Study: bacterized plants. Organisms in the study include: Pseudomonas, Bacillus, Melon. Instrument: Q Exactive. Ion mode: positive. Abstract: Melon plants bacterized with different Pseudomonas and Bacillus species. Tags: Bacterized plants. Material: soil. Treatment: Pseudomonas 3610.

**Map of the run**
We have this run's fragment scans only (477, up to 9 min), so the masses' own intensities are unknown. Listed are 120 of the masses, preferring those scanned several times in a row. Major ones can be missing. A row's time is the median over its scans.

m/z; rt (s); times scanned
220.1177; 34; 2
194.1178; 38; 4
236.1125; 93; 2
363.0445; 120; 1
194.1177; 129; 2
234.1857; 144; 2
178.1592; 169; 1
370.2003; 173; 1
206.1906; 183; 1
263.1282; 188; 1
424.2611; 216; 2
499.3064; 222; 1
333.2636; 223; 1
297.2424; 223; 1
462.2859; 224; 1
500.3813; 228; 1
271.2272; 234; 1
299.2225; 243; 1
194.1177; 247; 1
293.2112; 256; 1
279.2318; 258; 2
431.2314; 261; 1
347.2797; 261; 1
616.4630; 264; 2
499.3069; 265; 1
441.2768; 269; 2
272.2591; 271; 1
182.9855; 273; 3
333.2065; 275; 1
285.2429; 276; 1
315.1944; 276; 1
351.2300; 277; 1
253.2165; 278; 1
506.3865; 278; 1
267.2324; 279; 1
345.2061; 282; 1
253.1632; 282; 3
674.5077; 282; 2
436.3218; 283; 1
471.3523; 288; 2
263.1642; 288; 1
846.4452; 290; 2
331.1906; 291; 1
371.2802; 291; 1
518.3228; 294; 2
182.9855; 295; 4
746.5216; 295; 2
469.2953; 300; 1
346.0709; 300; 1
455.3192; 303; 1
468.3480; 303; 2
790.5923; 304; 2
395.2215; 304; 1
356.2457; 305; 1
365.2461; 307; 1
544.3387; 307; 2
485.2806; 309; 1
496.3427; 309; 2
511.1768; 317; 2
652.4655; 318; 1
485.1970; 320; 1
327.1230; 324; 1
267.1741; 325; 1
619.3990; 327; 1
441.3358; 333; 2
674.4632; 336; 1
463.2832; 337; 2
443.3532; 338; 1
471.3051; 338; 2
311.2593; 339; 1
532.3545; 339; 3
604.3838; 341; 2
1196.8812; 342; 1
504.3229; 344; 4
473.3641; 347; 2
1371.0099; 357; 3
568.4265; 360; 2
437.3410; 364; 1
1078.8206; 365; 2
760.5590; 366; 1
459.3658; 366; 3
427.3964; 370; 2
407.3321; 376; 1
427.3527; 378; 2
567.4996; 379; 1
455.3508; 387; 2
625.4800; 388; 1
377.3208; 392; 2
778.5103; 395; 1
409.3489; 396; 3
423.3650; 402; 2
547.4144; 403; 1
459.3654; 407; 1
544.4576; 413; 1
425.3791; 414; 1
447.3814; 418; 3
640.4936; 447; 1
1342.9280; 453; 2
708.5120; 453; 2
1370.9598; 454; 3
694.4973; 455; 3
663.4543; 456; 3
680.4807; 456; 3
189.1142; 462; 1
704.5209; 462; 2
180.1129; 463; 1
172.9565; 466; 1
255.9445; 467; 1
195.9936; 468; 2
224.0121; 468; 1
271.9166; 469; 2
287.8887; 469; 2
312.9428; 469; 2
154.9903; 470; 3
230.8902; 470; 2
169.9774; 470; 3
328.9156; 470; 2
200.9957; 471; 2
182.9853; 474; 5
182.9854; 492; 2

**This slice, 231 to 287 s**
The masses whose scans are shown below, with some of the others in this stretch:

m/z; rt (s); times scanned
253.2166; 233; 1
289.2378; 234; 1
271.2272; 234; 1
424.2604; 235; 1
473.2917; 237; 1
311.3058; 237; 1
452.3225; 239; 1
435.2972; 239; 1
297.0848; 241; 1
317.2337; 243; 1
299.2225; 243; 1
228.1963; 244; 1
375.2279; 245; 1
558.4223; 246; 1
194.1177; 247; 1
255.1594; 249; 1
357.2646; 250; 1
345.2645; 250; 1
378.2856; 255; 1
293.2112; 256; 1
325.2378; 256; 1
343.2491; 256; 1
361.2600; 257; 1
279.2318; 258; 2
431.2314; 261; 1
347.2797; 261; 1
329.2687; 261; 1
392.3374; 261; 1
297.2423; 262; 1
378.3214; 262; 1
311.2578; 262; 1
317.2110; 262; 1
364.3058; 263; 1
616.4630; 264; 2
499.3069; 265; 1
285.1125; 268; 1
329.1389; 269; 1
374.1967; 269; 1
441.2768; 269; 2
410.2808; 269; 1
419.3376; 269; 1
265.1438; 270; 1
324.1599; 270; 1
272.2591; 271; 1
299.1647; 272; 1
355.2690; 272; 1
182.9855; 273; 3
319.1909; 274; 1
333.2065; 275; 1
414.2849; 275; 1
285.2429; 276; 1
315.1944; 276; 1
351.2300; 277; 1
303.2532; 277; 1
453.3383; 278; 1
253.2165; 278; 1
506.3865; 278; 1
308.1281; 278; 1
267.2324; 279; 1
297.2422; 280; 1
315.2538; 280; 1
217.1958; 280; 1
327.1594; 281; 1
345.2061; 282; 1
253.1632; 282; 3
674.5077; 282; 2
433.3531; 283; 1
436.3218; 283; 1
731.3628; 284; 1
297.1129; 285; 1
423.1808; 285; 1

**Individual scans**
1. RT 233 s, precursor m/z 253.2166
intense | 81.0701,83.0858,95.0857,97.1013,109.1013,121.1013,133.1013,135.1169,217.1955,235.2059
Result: The ion is C16H29O2+.
Peak assignments: 81.0701 C6H9+ loss of C10H20O2; 83.0858 C6H11+ loss of C10H18O2; 95.0857 C7H11+ loss of C9H18O2; 97.1013 C7H13+ loss of C9H16O2; 109.1013 C8H13+ loss of C8H16O2; 133.1013 C10H13+; 135.1169 C10H15+ loss of C6H14O2; 217.1955 C16H25+ loss of 2 H2O; 235.2059 C16H27O+ loss of H2O

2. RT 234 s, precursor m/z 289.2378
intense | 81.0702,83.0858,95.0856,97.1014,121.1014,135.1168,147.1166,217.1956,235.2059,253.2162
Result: C16H33O4+; most likely C16H32O4 as [M+H]+. No structure assigned. Class: Fatty Acyls.
Possible structures for C16H32O4 [M+H]+ (probability): 10,16-dihydroxyhexadecanoic acid, O=C(O)CCCCCCCCC(O)CCCCCCO (0.13); 9,16-dihydroxy-palmitic acid, O=C(O)CCCCCCCC(O)CCCCCCCO (0.05); 11,16-dihydroxyhexadecanoic acid, O=C(O)CCCCCCCCCC(O)CCCCCO (0.03); other (0.79)
Peak assignments: 81.0702 C6H9+; 83.0858 C6H11+; 95.0856 C7H11+; 97.1014 C7H13+ loss of C9H20O4; 135.1168 C10H15+; 147.1166 C11H15+; 217.1956 C16H25+; 235.2059 C16H27O+ loss of 3 H2O; 253.2162 C16H29O2+ loss of 2 H2O

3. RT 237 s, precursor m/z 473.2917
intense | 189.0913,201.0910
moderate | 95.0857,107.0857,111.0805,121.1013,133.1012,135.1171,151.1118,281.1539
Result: The ion is C28H41O6+.
Peak assignments: 95.0857 C7H11+; 107.0857 C8H11+; 111.0805 C7H11O+; 133.1012 C10H13+; 135.1171 C10H15+; 151.1118 C10H15O+; 189.0913 C12H13O2+; 201.0910 C13H13O2+; 281.1539 C19H21O2+ loss of C9H20O4

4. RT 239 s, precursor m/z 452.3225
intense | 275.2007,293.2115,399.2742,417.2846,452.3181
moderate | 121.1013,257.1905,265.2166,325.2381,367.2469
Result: Mass differences fit H2O + NH3 to 417.2846. Candidate ion formulas, none certain: C26H46NO3S+, score 0.19. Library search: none. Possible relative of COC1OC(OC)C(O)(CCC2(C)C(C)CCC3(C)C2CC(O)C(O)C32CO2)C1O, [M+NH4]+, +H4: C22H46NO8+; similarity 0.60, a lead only.

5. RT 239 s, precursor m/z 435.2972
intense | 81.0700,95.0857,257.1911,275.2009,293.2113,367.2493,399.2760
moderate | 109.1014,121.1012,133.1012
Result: Mass differences fit 2 H2O to 399.2760. Low-mass fragments fit 133.1012 C10H13+, 109.1014 C8H13+, 95.0857 C7H11+, 81.0700 C6H9+. Candidate ion formulas, none certain: C23H39N4O4+, score 0.46. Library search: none.

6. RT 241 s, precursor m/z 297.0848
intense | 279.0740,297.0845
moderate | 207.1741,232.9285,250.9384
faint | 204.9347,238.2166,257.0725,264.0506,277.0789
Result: [M+H]+ of C14H11F3N2O2, probably Flunixin, Cc1c(Nc2ncccc2C(=O)O)cccc1C(F)(F)F.
Possible structures for C14H11F3N2O2 [M+H]+ (probability): Flunixin, Cc1c(Nc2ncccc2C(=O)O)cccc1C(F)(F)F (0.71); other (0.29)
Peak assignments: 279.0740 C14H10F3N2O+ loss of H2O; 297.0845 precursor

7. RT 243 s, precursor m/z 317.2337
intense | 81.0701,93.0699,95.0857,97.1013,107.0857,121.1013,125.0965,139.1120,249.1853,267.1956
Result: Candidate ion formulas, none certain: C17H33O5+, score 0.86. Top candidate: [M+H]+ of C17H32O5. Assuming C17H33O5+: fragment formulas: 267.1956 C16H27O3+, 249.1853 C16H25O2+, 139.1120 C9H15O+, 125.0965 C8H13O+, 107.0857 C8H11+, 97.1013 C7H13+, 95.0857 C7H11+, 93.0699 C7H9+, 81.0701 C6H9+. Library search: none. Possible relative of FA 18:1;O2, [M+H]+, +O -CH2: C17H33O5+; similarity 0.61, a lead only.

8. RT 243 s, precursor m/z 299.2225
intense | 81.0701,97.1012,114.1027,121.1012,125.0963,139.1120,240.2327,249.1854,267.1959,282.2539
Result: Ion formula probably C17H31O4+.
Peak assignments: 81.0701 C6H9+; 97.1012 C7H13+; 125.0963 C8H13O+ loss of C9H18O3; 139.1120 C9H15O+ loss of C8H16O3; 249.1854 C16H25O2+; 267.1959 C16H27O3+ loss of CH4O

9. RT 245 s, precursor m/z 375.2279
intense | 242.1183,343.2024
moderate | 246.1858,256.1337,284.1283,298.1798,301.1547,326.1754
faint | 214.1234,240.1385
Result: C21H31N2O4+; most likely C21H30N2O4 as [M+H]+. No structure assigned.
Peak assignments: 214.1234 C14H16NO+ loss of C7H15NO3; 240.1385 C16H18NO+ loss of C5H13NO3; 242.1183 C15H16NO2+ loss of C6H15NO2; 246.1858 C16H24NO+ loss of C5H7NO3; 256.1337 C16H18NO2+ loss of C5H13NO2; 298.1798 C19H24NO2+ loss of C2H7NO2; 301.1547 C17H21N2O3+ loss of C4H10O; 326.1754 C20H24NO3+; 343.2024 C20H27N2O3+ loss of CH4O

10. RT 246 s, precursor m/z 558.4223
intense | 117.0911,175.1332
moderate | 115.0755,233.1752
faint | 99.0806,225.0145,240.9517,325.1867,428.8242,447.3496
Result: [M+NH4]+ of C27H56O10; best candidate, uncertain: PPG (9), CC(O)COC(C)COC(C)COC(C)COC(C)COC(C)COC(C)COC(C)COC(C)CO.
Possible structures for C27H56O10 [M+NH4]+ (probability): PPG (9), CC(O)COC(C)COC(C)COC(C)COC(C)COC(C)COC(C)COC(C)COC(C)CO (0.66); other (0.34)
Peak assignments: 115.0755 C6H11O2+; 117.0911 C6H13O2+; 175.1332 C9H19O3+; 233.1752 C12H25O4+

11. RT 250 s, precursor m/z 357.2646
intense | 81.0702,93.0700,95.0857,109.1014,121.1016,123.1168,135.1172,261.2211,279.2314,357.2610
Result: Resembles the [M+H]+ spectrum of Avocadene 2-acetate (C=CCCCCCCCCCCCC(O)CC(CO)OC(C)=O, m/z 329.2686); the precursor differs by +CO. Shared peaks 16, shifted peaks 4. So [M+H]+ of C20H36O5. The link is tentative.
Peak assignments: 81.0702 C6H9+; 93.0700 C7H9+; 95.0857 C7H11+; 109.1014 C8H13+; 123.1168 C9H15+; 135.1172 C10H15+; 261.2211 C18H29O+; 279.2314 C18H31O2+ loss of C2H6O3; 357.2610 precursor

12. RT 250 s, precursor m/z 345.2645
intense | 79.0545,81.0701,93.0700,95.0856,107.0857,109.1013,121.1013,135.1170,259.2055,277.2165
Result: Tentatively the lipid FA 18:1;O3 methyl ester (C19H36O5, [M+H]+).
Peak assignments: 79.0545 C6H7+; 81.0701 C6H9+; 93.0700 C7H9+; 95.0856 C7H11+; 107.0857 C8H11+; 109.1013 C8H13+; 135.1170 C10H15+; 259.2055 C18H27O+; 277.2165 C18H29O2+

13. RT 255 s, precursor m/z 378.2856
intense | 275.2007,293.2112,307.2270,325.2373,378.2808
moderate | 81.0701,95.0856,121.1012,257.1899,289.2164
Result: C19H40NO6+; most likely C19H36O6 as [M+NH4]+. No structure assigned.
Peak assignments: 81.0701 C6H9+; 95.0856 C7H11+; 275.2007 C18H27O2+; 289.2164 C19H29O2+; 293.2112 C18H29O3+; 307.2270 C19H31O3+; 325.2373 C19H33O4+ loss of 2 H2O + NH3

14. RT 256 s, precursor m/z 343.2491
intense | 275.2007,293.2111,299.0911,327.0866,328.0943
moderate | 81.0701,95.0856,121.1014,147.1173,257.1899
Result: Appears at about the same time as scan 13, and the two masses fit one molecule, C19H36O6, as [M+NH4]+ there and [M+H-H2O]+ here. So this ion is probably C19H35O5+.
Peak assignments: 81.0701 C6H9+; 95.0856 C7H11+; 147.1173 C11H15+; 257.1899 C18H25O+; 275.2007 C18H27O2+; 293.2111 C18H29O3+

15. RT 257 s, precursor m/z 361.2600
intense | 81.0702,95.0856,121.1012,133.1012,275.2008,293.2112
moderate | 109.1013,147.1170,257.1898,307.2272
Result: Elutes with scan 13, and together they fit one molecule, C19H36O6, as [M+NH4]+ there and [M+H]+ here. That would make the ion C19H37O6+.
Peak assignments: 81.0702 C6H9+; 95.0856 C7H11+; 109.1013 C8H13+; 133.1012 C10H13+; 147.1170 C11H15+; 257.1898 C18H25O+; 275.2008 C18H27O2+; 293.2112 C18H29O3+; 307.2272 C19H31O3+ loss of 3 H2O

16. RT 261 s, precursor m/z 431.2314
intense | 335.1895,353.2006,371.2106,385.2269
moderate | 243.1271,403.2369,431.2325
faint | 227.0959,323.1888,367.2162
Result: Mass differences fit CO to 403.2369, CH2O2 to 385.2269, C2H4O2 to 371.2106. Candidate ion formulas, none certain: C27H31N2O3+, score 0.21. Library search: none.

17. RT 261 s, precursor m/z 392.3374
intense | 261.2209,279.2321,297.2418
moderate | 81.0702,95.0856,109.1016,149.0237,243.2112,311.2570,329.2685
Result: C21H46NO5+; most likely C21H42O5 as [M+NH4]+. No structure assigned.
Peak assignments: 81.0702 C6H9+; 95.0856 C7H11+; 109.1016 C8H13+; 261.2209 C18H29O+; 279.2321 C18H31O2+; 297.2418 C18H33O3+; 311.2570 C19H35O3+; 329.2685 C19H37O4+

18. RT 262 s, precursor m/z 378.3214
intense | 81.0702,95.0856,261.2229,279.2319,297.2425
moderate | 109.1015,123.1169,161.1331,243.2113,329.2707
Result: C20H44NO5+; most likely C20H40O5 as [M+NH4]+. No structure assigned.
Peak assignments: 81.0702 C6H9+; 95.0856 C7H11+; 109.1015 C8H13+; 123.1169 C9H15+; 161.1331 C12H17+; 261.2229 C18H29O+; 279.2319 C18H31O2+; 297.2425 C18H33O3+; 329.2707 C19H37O4+

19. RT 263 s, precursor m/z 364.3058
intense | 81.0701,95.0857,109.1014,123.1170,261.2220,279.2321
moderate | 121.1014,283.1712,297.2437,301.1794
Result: C19H42NO5+; most likely C19H38O5 as [M+NH4]+. No structure assigned. Class: Fatty Acyls.
Peak assignments: 81.0701 C6H9+; 95.0857 C7H11+; 109.1014 C8H13+; 123.1170 C9H15+; 261.2220 C18H29O+; 279.2321 C18H31O2+; 297.2437 C18H33O3+

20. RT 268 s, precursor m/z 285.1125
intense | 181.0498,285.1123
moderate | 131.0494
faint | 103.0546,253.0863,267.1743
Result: Tentatively Flavokawain b, COc1cc(O)c(C(=O)C=Cc2ccccc2)c(OC)c1 or a related isomer (C17H16O4, [M+H]+).
Possible structures for C17H16O4 [M+H]+ (probability): Flavokawain b, COc1cc(O)c(C(=O)C=Cc2ccccc2)c(OC)c1 (0.18); Alpinetin Methyl Ether, COc1cc(OC)c2c(c1)OC(c1ccccc1)CC2=O (0.09); 2',4'-dihydroxy-3'-methyl-6'-methoxychalcone, COc1cc(O)c(C)c(O)c1C(=O)C=Cc1ccccc1 (0.03); other (0.70)
Peak assignments: 131.0494 C9H7O+ loss of C8H10O3; 181.0498 C9H9O4+ loss of C8H8; 285.1123 precursor

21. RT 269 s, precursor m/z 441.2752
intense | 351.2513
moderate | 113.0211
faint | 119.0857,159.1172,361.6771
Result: Candidate ion formulas, none certain: C22H43NaO5P+, score 0.12. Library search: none.

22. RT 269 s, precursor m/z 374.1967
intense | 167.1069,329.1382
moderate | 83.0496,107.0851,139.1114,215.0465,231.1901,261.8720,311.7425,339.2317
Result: Ion formula probably C21H28NO5+.
Peak assignments: 83.0496 C5H7O+; 107.0851 C8H11+; 139.1114 C9H15O+; 167.1069 C10H15O2+; 329.1382 C19H21O5+ loss of C2H7N

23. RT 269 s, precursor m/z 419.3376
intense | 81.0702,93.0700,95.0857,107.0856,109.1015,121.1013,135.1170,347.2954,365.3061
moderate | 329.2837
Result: Mass differences fit 3 H2O to 365.3061. Candidate ion formulas, none certain: C23H47O6+, score 0.72. Top candidate: [M+H]+ of C23H46O6. Assuming C23H47O6+: assigned product ions: 365.3061 C23H41O3+, 347.2954 C23H39O2+, 329.2837 C23H37O+, 135.1170 C10H15+, 109.1015 C8H13+, 107.0856 C8H11+, 95.0857 C7H11+, 93.0700 C7H9+, 81.0702 C6H9+. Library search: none.

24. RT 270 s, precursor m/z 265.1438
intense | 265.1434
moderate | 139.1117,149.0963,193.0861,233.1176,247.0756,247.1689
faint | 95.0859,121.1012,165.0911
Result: C15H21O4+; most likely C15H20O4 as [M+H]+. No structure assigned.
Peak assignments: 95.0859 C7H11+ loss of C8H10O4; 139.1117 C9H15O+ loss of C6H6O3; 149.0963 C10H13O+ loss of C5H8O3; 165.0911 C10H13O2+ loss of C5H8O2; 193.0861 C11H13O3+ loss of C4H8O; 233.1176 C14H17O3+ loss of CH4O; 265.1434 precursor

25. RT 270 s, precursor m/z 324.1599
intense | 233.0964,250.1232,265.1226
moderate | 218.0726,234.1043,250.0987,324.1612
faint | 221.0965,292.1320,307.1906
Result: C20H22NO3+; most likely C20H21NO3 as [M+H]+. No structure assigned.
Possible structures for C20H21NO3 [M+H]+ (probability): N-Acetylnornuciferine, COc1cc2c3c(c1OC)-c1ccccc1CC3N(C(C)=O)CC2 (0.36); N-[2-(3,4-dimethoxyphenanthren-1-yl)ethyl]acetamide, COc1cc(CCNC(C)=O)c2ccc3ccccc3c2c1OC (0.04); other (0.60)
Peak assignments: 218.0726 C16H10O+•; 221.0965 C16H13O+ loss of C4H9NO2; 233.0964 C17H13O+ loss of C3H9NO2; 250.0987 C17H14O2+•; 250.1232 C17H16NO+ loss of C3H6O2; 265.1226 C18H17O2+ loss of C2H5NO; 324.1612 precursor

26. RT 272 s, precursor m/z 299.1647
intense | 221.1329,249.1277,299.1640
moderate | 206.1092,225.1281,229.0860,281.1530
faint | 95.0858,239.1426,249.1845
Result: The ion is C19H23O3+.
Peak assignments: 221.1329 C17H17+ loss of C2H6O3; 225.1281 C16H17O+ loss of C3H6O2; 229.0860 C14H13O3+ loss of C5H10; 239.1426 C17H19O+ loss of C2H4O2; 249.1277 C18H17O+; 281.1530 C19H21O2+ loss of H2O; 299.1640 precursor

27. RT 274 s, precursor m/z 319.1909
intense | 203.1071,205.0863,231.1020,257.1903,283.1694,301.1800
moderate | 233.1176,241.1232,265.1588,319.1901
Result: C19H27O4+; most likely C19H26O4 as [M+H]+. No structure assigned.
Peak assignments: 203.1071 C13H15O2+ loss of C6H12O2; 205.0863 C12H13O3+ loss of C7H14O; 231.1020 C14H15O3+ loss of C5H12O; 233.1176 C14H17O3+ loss of C5H10O; 241.1232 C16H17O2+; 257.1903 C18H25O+ loss of CH2O3; 265.1588 C19H21O+ loss of 3 H2O; 283.1694 C19H23O2+ loss of 2 H2O; 301.1800 C19H25O3+ loss of H2O; 319.1901 precursor

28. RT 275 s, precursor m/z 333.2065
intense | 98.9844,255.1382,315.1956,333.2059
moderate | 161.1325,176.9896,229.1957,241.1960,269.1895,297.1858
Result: C20H29O4+; most likely C20H28O4 as [M+H]+. No structure assigned.
Possible structures for C20H28O4 [M+H]+ (probability): CC1=C(C=O)CC2C1(C)CCC(C)C2(C)CCC1=CC(=O)OC1O (0.07); cespitularin D, C=C1CCC2CCC3=C(C(O)(CC(C)=CC(O)C1)OC3=O)C2(C)C (0.04); other (0.89)
Peak assignments: 161.1325 C12H17+ loss of C8H12O4; 229.1957 C17H25+ loss of C3H4O4; 241.1960 C18H25+ loss of C2H4O4; 255.1382 C17H19O2+; 269.1895 C19H25O+ loss of CH2O2 + H2O; 297.1858 C20H25O2+ loss of 2 H2O; 315.1956 C20H27O3+ loss of H2O; 333.2059 precursor

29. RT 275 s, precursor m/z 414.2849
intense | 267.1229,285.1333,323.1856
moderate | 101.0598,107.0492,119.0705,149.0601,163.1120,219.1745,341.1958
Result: The ion is C22H40NO6+. Much of the strong signal is not assigned to this ion.

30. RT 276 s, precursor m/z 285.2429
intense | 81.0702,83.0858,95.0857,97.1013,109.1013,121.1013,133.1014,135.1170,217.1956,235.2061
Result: The ion is C17H33O3+.
Peak assignments: 81.0702 C6H9+; 83.0858 C6H11+; 95.0857 C7H11+ loss of C10H22O3; 97.1013 C7H13+ loss of C10H20O3; 109.1013 C8H13+ loss of C9H20O3; 133.1014 C10H13+; 135.1170 C10H15+; 217.1956 C16H25+; 235.2061 C16H27O+

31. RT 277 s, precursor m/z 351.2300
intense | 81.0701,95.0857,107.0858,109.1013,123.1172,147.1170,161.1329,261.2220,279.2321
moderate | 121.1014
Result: Low-mass fragments fit 161.1329 C12H17+, 147.1170 C11H15+, 123.1172 C9H15+, 109.1013 C8H13+, 107.0858 C8H11+, 95.0857 C7H11+, 81.0701 C6H9+. Candidate ion formulas, none certain: C24H31O2+, score 0.33. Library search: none.

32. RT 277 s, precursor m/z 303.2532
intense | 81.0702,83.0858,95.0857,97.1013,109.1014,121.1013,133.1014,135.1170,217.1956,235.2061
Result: C17H35O4+; most likely C17H34O4 as [M+H]+. No structure assigned. Class: Fatty Acyls.
Possible structures for C17H34O4 [M+H]+ (probability): methyl 10,16-dihydroxyhexadecanoate, COC(=O)CCCCCCCCC(O)CCCCCCO (0.28); methyl 9,16-dihydroxyhexadecanoate, COC(=O)CCCCCCCC(O)CCCCCCCO (0.14); methyl 7,16-dihydroxyhexadecanoate, COC(=O)CCCCCC(O)CCCCCCCCCO (0.04); methyl 8,16-dihydroxyhexadecanoate, COC(=O)CCCCCCC(O)CCCCCCCCO (0.03); other (0.51)
Peak assignments: 81.0702 C6H9+; 83.0858 C6H11+; 95.0857 C7H11+; 97.1013 C7H13+; 109.1014 C8H13+; 133.1014 C10H13+; 135.1170 C10H15+; 217.1956 C16H25+; 235.2061 C16H27O+

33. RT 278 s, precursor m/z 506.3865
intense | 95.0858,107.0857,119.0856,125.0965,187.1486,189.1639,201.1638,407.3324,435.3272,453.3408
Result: Tentatively Asiatic Acid, CC1CCC2(C(=O)O)CCC3(C)C(=CCC4C5(C)CC(O)C(O)C(C)(CO)C5CCC43C)C2C1C or a related isomer (C30H48O5, [M+NH4]+).
Possible structures for C30H48O5 [M+NH4]+ (probability): Asiatic Acid, CC1CCC2(C(=O)O)CCC3(C)C(=CCC4C5(C)CC(O)C(O)C(C)(CO)C5CCC43C)C2C1C (0.28); bayogenin, CC1(C)CCC2(C(=O)O)CCC3(C)C(=CCC4C5(C)CC(O)C(O)C(C)(CO)C5CCC43C)C2C1 (0.12); uncaric acid, CC1CCC2(C(=O)O)CCC3(C)C(=CCC4C5(C)CCC(O)C(C)(C)C5C(O)CC43C)C2C1(C)O (0.09); Uncargenin C, CC1(C)CCC2(C(=O)O)CCC3(C)C(=CCC4C5(C)CCC(O)C(C)(CO)C5C(O)CC43C)C2C1 (0.09); arjunic acid, CC1(C)CCC2(C(=O)O)CCC3(C)C(=CCC4C5(C)CC(O)C(O)C(C)(C)C5CCC43C)C2C1O (0.06); other (0.36)
Peak assignments: 95.0858 C7H11+; 107.0857 C8H11+; 119.0856 C9H11+; 125.0965 C8H13O+; 187.1486 C14H19+; 189.1639 C14H21+; 201.1638 C15H21+; 407.3324 C29H43O+; 435.3272 C30H43O2+

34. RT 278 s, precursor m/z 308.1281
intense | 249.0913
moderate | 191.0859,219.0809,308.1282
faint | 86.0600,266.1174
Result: Level 2: N-acetylanonaine | C19H17NO3 | [M+H]+ | CC(=O)N1CCc2cc3c(c4c2C1Cc1ccccc1-4)OCO3.
Peak assignments: 191.0859 C15H11+ loss of C4H7NO3; 219.0809 C16H11O+ loss of C3H7NO2; 249.0913 C17H13O2+ loss of C2H5NO; 266.1174 C17H16NO2+ loss of C2H2O; 308.1282 precursor

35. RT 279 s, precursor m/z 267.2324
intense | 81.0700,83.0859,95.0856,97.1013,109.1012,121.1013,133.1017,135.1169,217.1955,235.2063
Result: Elutes with scan 32, and together they fit one molecule, C17H34O4, as [M+H]+ there and [M+H-2H2O]+ here. The ion is then C17H31O2+.
Peak assignments: 81.0700 C6H9+ loss of C11H22O2; 83.0859 C6H11+ loss of C11H20O2; 95.0856 C7H11+ loss of C10H20O2; 97.1013 C7H13+ loss of C10H18O2; 109.1012 C8H13+ loss of C9H18O2; 133.1017 C10H13+; 135.1169 C10H15+ loss of C7H16O2; 217.1955 C16H25+; 235.2063 C16H27O+ loss of CH4O

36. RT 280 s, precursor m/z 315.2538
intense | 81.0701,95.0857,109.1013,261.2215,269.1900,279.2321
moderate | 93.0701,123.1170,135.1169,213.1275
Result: C18H35O4+; most likely C18H34O4 as [M+H]+. No structure assigned.
Possible structures for C18H34O4 [M+H]+ (probability): 18-hydroxy-(9,10)-epoxy-octadecanoate, O=C(O)CCCCCCCC1OC1CCCCCCCCO (0.10); other (0.90)
Peak assignments: 81.0701 C6H9+; 93.0701 C7H9+; 95.0857 C7H11+; 109.1013 C8H13+; 123.1170 C9H15+ loss of C9H20O4; 135.1169 C10H15+; 261.2215 C18H29O+ loss of 3 H2O; 279.2321 C18H31O2+ loss of 2 H2O

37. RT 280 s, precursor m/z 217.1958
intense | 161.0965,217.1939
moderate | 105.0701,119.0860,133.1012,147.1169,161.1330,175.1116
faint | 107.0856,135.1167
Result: The ion is C16H25+. A better scan would help confirm this. Much of the strong signal is not assigned to this ion.

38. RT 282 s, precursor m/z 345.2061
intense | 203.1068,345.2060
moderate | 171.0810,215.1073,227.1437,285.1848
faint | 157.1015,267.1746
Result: The ion is C21H29O4+.
Peak assignments: 171.0810 C12H11O+ loss of C9H18O3; 203.1068 C13H15O2+ loss of C8H14O2; 215.1073 C14H15O2+ loss of C7H14O2; 227.1437 C16H19O+ loss of C5H10O3; 285.1848 C19H25O2+ loss of C2H4O2; 345.2060 precursor

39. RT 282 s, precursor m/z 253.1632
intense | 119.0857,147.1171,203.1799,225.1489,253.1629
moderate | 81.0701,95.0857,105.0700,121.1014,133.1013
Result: Ion formula probably C11H25O6+. The call may need more than this one scan.

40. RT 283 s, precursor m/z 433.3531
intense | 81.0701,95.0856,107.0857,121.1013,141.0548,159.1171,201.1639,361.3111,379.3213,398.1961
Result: C24H49O6+; most likely C24H48O6 as [M+H]+. No structure assigned. A better scan would help confirm this.
Peak assignments: 81.0701 C6H9+; 95.0856 C7H11+; 107.0857 C8H11+; 141.0548 C7H9O3+; 159.1171 C12H15+; 201.1639 C15H21+; 361.3111 C24H41O2+; 379.3213 C24H43O3+ loss of 3 H2O

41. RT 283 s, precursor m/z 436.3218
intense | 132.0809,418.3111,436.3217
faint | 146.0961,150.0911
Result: C29H42NO2+; most likely C29H41NO2 as [M+H]+. No structure assigned.
Possible structures for C29H41NO2 [M+H]+ (probability): CC(=O)C1C(c2ccc(N(C)C)cc2)CC2C3CC=C4CC(O)CCC4(C)C3CCC21C (0.12); CN(C)c1ccc(C2CC3(C)C(CCC3(O)C=CCO)C3CCC4=CCCCC4C23)cc1 (0.05); other (0.83)
Peak assignments: 132.0809 C9H10N+; 146.0961 C10H12N+; 418.3111 C29H40NO+ loss of H2O; 436.3217 precursor

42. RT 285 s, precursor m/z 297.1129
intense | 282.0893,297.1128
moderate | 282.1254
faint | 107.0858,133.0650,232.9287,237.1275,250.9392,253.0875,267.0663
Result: C18H17O4+; most likely C18H16O4 as [M+H]+. No structure assigned.
Peak assignments: 107.0858 C8H11+ loss of C10H6O4; 133.0650 C9H9O+ loss of C9H8O3; 253.0875 C16H13O3+ loss of C2H4O; 267.0663 C16H11O4+ loss of C2H6; 282.0893 C17H14O4+•; 297.1128 precursor

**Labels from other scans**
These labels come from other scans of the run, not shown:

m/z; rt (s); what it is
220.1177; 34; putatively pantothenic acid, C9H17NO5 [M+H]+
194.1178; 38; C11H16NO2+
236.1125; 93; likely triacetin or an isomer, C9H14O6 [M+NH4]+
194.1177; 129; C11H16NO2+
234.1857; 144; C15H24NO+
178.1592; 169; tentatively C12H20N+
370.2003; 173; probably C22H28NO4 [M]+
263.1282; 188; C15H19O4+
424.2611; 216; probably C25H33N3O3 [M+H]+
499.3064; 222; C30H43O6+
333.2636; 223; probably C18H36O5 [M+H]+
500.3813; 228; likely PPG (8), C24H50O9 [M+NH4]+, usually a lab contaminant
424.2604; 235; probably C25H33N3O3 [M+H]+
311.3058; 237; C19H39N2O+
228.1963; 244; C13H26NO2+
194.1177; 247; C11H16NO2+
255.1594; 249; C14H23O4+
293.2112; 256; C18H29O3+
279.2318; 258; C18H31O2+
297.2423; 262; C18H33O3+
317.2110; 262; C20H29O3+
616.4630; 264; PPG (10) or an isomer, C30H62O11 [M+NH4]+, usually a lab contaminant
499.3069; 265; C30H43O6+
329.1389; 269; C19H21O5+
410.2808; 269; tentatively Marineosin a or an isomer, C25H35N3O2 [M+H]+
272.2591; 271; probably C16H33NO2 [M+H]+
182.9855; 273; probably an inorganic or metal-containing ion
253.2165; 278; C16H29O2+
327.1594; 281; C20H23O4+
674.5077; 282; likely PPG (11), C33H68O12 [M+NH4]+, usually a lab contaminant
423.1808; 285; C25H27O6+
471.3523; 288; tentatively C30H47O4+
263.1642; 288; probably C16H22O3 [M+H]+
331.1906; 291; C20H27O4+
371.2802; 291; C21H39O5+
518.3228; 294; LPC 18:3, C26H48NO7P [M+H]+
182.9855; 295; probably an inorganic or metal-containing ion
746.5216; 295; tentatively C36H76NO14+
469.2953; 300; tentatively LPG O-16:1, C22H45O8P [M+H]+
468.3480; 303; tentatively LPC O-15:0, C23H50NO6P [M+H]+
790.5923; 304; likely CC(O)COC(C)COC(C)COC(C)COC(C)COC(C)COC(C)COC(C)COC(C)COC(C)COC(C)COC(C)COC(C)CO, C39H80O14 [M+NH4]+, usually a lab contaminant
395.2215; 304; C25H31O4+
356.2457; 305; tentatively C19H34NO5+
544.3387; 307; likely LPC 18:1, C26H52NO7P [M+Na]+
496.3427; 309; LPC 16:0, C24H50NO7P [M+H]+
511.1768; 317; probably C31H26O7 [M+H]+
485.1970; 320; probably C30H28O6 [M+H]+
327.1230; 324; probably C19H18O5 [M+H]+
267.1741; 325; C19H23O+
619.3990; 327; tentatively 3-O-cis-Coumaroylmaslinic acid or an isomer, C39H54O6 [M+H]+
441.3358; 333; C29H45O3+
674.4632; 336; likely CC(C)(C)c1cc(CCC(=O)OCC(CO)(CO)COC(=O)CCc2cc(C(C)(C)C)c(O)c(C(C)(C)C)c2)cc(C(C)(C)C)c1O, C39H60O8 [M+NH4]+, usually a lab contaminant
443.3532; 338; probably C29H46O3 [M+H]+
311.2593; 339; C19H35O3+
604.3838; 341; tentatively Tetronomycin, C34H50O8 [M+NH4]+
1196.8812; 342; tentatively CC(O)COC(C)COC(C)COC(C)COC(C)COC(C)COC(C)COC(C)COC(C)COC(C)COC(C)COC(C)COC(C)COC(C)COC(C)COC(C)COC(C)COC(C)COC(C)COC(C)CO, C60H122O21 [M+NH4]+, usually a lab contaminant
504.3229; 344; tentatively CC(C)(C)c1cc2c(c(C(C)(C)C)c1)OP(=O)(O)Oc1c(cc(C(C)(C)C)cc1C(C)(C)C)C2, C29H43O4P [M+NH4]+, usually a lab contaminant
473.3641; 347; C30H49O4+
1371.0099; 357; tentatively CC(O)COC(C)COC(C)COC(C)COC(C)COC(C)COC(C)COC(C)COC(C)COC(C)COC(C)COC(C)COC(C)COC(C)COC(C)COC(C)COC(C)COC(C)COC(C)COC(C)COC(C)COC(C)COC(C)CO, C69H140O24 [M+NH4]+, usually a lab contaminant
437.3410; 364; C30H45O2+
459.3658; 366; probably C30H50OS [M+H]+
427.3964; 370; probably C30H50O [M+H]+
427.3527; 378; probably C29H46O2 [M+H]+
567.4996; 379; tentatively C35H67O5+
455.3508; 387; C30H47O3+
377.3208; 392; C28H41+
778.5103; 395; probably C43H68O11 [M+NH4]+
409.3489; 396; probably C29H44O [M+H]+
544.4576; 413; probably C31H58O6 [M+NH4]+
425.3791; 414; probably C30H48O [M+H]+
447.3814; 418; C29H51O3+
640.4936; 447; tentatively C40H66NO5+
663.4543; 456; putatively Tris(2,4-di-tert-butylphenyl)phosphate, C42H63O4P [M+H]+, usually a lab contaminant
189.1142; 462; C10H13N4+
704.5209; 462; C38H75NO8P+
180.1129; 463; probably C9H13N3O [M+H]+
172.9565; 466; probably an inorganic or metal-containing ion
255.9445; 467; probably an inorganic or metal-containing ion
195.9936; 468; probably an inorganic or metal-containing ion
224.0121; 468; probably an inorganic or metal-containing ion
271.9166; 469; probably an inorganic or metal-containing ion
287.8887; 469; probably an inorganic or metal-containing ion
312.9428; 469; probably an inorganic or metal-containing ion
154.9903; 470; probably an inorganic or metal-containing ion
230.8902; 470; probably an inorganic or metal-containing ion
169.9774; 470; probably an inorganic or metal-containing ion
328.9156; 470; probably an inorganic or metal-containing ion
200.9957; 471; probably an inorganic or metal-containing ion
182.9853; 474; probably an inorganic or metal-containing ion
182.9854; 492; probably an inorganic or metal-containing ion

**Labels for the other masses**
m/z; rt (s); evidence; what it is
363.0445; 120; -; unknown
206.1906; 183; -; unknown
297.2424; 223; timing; probably [M+H-2H2O]+ of the molecule that gives 333.2636 (C18H36O5)
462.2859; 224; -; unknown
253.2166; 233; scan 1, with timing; probably [M+H-2H2O]+ of the molecule that gives 289.2378 (C16H32O4)
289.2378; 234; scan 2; probably C16H32O4 [M+H]+
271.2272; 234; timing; probably [M+H-H2O]+ of the molecule that gives 289.2378 (C16H32O4)
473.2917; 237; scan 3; C28H41O6+
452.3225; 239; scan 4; unknown
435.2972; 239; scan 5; unknown
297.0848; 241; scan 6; likely Flunixin, C14H11F3N2O2 [M+H]+
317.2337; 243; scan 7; unknown
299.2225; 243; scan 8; tentatively C17H31O4+
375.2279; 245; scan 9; probably C21H30N2O4 [M+H]+
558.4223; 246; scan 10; tentatively PPG (9), C27H56O10 [M+NH4]+, usually a lab contaminant
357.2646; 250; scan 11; probably C20H36O5 [M+H]+
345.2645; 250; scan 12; tentatively FA 18:1;O3 methyl ester, C19H36O5 [M+H]+
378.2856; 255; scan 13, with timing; probably [M+NH4]+ of the molecule that gives 361.2600 (C19H36O6)
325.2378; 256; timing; probably [M+H-2H2O]+ of the molecule that gives 361.2600 (C19H36O6)
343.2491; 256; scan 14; probably C19H34O5 [M+H]+
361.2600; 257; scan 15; probably C19H36O6 [M+H]+
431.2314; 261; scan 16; unknown
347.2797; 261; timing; probably [M+H]+ of the molecule that gives 364.3058 (C19H38O5)
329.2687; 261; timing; probably [M+H-H2O]+ of the molecule that gives 364.3058 (C19H38O5)
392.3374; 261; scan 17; probably C21H42O5 [M+NH4]+
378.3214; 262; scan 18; probably C20H40O5 [M+NH4]+
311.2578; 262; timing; probably [M+H-2H2O]+ of the molecule that gives 364.3058 (C19H38O5)
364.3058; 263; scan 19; probably C19H38O5 [M+NH4]+
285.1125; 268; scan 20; tentatively Flavokawain b or an isomer, C17H16O4 [M+H]+
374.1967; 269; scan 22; tentatively C21H28NO5+
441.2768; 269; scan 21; unknown
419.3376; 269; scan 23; unknown
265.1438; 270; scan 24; probably C15H20O4 [M+H]+
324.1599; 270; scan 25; probably C20H21NO3 [M+H]+
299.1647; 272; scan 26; C19H23O3+
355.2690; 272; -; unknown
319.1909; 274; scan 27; probably C19H26O4 [M+H]+
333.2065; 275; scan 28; probably C20H28O4 [M+H]+
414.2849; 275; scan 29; probably C22H40NO6+ (the spectrum may be mixed)
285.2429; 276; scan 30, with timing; probably [M+H-H2O]+ of the molecule that gives 303.2532 (C17H34O4)
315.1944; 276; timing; probably [M+H-H2O]+ of the molecule that gives 333.2065 (C20H28O4)
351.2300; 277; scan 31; unknown
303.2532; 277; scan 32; probably C17H34O4 [M+H]+
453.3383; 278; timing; probably [M+H-2H2O]+ of the molecule that gives 506.3865 (tentatively Asiatic Acid or an isomer)
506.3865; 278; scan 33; tentatively Asiatic Acid or an isomer, C30H48O5 [M+NH4]+
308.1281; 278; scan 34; putatively N-acetylanonaine, C19H17NO3 [M+H]+
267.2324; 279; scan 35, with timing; probably [M+H-2H2O]+ of the molecule that gives 303.2532 (C17H34O4)
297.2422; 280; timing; probably [M+H-H2O]+ of the molecule that gives 315.2538 (C18H34O4)
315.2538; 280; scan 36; probably C18H34O4 [M+H]+
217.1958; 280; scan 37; probably C16H25+ (the spectrum may be mixed)
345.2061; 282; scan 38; C21H29O4+
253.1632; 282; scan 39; tentatively C11H25O6+
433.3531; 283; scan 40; probably C24H48O6 [M+H]+
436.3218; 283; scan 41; probably C29H41NO2 [M+H]+
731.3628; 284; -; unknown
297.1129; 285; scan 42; probably C18H16O4 [M+H]+
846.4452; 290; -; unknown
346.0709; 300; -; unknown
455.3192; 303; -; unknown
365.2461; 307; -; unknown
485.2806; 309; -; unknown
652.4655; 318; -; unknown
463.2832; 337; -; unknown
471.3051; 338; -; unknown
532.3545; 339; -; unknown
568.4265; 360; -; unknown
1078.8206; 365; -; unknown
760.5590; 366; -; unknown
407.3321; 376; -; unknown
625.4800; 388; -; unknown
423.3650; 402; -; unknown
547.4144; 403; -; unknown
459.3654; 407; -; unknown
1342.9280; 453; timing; probably [2M+NH4]+ of the molecule that gives 663.4543 (putatively Tris(2,4-di-tert-butylphenyl)phosphate), usually a lab contaminant
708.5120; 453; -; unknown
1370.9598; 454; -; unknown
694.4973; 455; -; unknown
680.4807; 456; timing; probably [M+NH4]+ of the molecule that gives 663.4543 (putatively Tris(2,4-di-tert-butylphenyl)phosphate), usually a lab contaminant

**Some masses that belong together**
- At 223 s, 2 masses probably come from one molecule, C18H36O5: 333.2636 [M+H]+ and 297.2424 [M+H-2H2O]+.
- At 234 s, 3 masses probably come from one molecule, C16H32O4: 289.2378 [M+H]+, 271.2272 [M+H-H2O]+ and 253.2166 [M+H-2H2O]+.
- At 257 s, 3 masses probably come from one molecule, C19H36O6: 361.2600 [M+H]+, 378.2856 [M+NH4]+ and 325.2378 [M+H-2H2O]+.
- At 263 s, 4 masses probably come from one molecule, C19H38O5: 364.3058 [M+NH4]+, 347.2797 [M+H]+, 329.2687 [M+H-H2O]+ and 311.2578 [M+H-2H2O]+.
- At 275 s, 2 masses probably come from one molecule, C20H28O4: 333.2065 [M+H]+ and 315.1944 [M+H-H2O]+.
- At 277 s, 3 masses probably come from one molecule, C17H34O4: 303.2532 [M+H]+, 285.2429 [M+H-H2O]+ and 267.2324 [M+H-2H2O]+.
- At 278 s, 2 masses probably come from one molecule, tentatively Asiatic Acid or an isomer (C30H48O5): 506.3865 [M+NH4]+ and 453.3383 [M+H-2H2O]+.
- At 280 s, 2 masses probably come from one molecule, C18H34O4: 315.2538 [M+H]+ and 297.2422 [M+H-H2O]+.
- At 456 s, 3 masses probably come from one molecule, putatively Tris(2,4-di-tert-butylphenyl)phosphate (C42H63O4P), usually a lab contaminant: 663.4543 [M+H]+, 680.4807 [M+NH4]+ and 1342.9280 [2M+NH4]+.